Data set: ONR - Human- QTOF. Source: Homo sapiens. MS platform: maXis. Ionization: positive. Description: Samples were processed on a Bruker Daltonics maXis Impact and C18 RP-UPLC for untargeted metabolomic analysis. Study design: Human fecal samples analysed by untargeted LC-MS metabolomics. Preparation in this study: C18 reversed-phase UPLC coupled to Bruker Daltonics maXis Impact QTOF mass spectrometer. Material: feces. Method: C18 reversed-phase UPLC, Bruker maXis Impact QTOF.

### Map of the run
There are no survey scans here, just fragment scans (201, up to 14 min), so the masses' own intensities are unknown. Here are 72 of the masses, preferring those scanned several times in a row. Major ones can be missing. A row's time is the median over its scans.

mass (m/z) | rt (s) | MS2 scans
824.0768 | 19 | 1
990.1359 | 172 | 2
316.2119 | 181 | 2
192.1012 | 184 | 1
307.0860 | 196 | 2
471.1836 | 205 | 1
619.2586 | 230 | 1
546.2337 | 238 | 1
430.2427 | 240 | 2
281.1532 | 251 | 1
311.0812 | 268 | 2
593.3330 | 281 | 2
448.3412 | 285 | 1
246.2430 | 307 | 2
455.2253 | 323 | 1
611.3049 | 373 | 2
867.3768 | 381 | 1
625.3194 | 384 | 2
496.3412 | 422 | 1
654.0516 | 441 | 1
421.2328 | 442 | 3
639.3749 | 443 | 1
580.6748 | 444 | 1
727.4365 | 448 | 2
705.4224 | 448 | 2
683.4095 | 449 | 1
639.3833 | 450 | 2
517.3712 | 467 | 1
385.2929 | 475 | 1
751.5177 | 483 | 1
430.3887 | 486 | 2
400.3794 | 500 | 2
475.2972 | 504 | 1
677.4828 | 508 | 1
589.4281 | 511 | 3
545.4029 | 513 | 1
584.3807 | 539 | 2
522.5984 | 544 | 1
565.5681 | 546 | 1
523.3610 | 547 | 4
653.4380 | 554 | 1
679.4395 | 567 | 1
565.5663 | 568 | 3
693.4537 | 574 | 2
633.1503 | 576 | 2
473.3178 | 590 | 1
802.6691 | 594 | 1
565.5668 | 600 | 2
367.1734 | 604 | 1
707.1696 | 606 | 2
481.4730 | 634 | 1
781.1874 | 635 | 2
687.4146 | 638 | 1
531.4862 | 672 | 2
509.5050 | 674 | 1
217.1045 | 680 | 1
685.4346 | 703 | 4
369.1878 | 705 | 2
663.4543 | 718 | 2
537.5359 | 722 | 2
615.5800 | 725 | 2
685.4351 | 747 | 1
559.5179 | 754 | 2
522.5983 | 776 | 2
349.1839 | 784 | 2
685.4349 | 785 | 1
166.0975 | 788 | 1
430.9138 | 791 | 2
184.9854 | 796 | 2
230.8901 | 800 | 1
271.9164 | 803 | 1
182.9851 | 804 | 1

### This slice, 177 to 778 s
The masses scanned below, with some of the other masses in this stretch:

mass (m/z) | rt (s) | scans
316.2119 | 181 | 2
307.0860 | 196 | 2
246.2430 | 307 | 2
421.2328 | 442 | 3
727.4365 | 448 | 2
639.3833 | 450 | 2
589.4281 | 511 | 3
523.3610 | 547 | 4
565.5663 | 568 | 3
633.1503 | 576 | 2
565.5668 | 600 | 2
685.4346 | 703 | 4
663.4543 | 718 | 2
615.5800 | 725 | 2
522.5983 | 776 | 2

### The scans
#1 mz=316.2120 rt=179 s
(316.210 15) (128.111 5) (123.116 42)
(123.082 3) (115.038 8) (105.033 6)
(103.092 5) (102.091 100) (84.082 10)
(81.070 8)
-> Likely formula C16H29NO5 ([M+H]+, ion C16H30NO5+).
Peaks: 81.070 C6H9+; 84.082 C5H10N+; 102.091 C5H12NO+; 105.033 C7H5O+; 115.038 C5H7O3+; 123.116 C9H15+; 316.210 C16H30NO5+ (precursor)
Possible structures for C16H29NO5 [M+H]+ (probability): COC(=O)CCC(=O)OCCN1C(C)(C)CC(O)CC1(C)C, p=11%; CC1(C)CC(OC(=O)CCCC(=O)O)CC(C)(C)N1CCO (in silico), p=3%; COC(=O)CCC(=O)OC1CC(C)(C)N(CCO)C(C)(C)C1 (in silico), p=3%; not listed, p=83%

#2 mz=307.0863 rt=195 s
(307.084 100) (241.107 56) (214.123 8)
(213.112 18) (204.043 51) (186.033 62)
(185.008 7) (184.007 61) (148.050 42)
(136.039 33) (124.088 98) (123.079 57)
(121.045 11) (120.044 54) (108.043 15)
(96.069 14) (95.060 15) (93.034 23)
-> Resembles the [M+H]+ spectrum of Sulfisomidine (Cc1cc(NS(=O)(=O)c2ccc(N)cc2)nc(C)n1, m/z 279.0910); the precursor differs by +CO. (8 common, 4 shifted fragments) Formula C13H14N4O3S, [M+H]+. The link is tentative.
Peaks: 95.060 C5H7N2+; 120.044 C7H6NO+; 124.088 C6H10N3+; 136.039 C7H6NO2+; 184.007 C7H6NO3S+; 186.033 C6H8N3O2S+; 204.043 C6H10N3O3S+; 241.107 C13H13N4O+ loss of H2O2S; 307.084 C13H15N4O3S+ (precursor)

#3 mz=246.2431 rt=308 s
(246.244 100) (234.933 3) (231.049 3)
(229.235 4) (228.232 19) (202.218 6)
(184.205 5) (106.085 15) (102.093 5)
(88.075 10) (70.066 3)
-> Ion formula C14H32NO2+; adduct and structure open.
Peaks: 184.205 C12H26N+ loss of C2H6O2; 202.218 C12H28NO+ loss of C2H4O; 228.232 C14H30NO+ loss of H2O; 246.244 C14H32NO2+ (precursor)

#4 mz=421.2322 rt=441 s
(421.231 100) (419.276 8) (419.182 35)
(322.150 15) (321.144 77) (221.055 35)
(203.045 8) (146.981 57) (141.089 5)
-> Likely formula C18H39O7P ([M+Na]+, ion C18H39NaO7P+).
Peaks: 141.089 C6H14NaO2+; 146.981 C2H5NaO4P+; 203.045 C6H13NaO4P+; 221.055 C6H15NaO5P+; 321.144 C12H27NaO6P+; 421.231 C18H39NaO7P+ (precursor)
Possible structures for C18H39O7P [M+Na]+ (probability): Tri(butoxyethyl)phosphate, CCCCOCCOP(=O)(OCCOCCCC)OCCOCCCC, p=17%; not listed, p=83%

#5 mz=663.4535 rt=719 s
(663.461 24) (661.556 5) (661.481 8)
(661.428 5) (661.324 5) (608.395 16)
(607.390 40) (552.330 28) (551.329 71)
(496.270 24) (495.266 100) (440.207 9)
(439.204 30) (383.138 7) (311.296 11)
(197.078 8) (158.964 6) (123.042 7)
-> Neutral formula C42H63O4P ([M+H]+); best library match Tris(2,4-di-tert-butylphenyl)phosphate, SMILES CC(C)(C)c1ccc(OP(=O)(Oc2ccc(C(C)(C)C)cc2C(C)(C)C)Oc2ccc(C(C)(C)C)cc2C(C)(C)C)c(C(C)(C)C)c1.
Peaks: 439.204 C26H32O4P+; 495.266 C30H40O4P+; 551.329 C34H48O4P+; 607.390 C38H56O4P+ loss of C4H8; 663.461 C42H64O4P+ (precursor)

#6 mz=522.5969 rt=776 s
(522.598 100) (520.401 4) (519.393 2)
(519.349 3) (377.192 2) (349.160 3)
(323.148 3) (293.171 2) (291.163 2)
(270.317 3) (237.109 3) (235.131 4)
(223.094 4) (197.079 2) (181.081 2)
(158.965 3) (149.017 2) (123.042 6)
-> Tentative composition C36H76N+.

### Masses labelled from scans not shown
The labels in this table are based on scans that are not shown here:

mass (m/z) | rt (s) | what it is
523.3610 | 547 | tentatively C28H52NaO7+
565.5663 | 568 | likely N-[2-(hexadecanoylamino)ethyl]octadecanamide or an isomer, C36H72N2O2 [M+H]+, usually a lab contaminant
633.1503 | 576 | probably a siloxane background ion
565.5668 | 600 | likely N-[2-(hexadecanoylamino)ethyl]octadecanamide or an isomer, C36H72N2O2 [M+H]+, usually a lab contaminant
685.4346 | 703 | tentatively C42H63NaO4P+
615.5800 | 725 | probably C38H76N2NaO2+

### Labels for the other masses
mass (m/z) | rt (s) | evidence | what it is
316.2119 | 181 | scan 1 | probably C16H29NO5 [M+H]+
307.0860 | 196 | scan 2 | probably C13H14N4O3S [M+H]+
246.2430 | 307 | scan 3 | C14H32NO2+
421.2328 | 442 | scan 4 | probably C18H39O7P [M+Na]+
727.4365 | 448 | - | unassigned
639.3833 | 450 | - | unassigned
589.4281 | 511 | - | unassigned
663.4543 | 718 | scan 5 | putatively Tris(2,4-di-tert-butylphenyl)phosphate, C42H63O4P [M+H]+, usually a lab contaminant
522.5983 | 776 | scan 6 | tentatively C36H76N+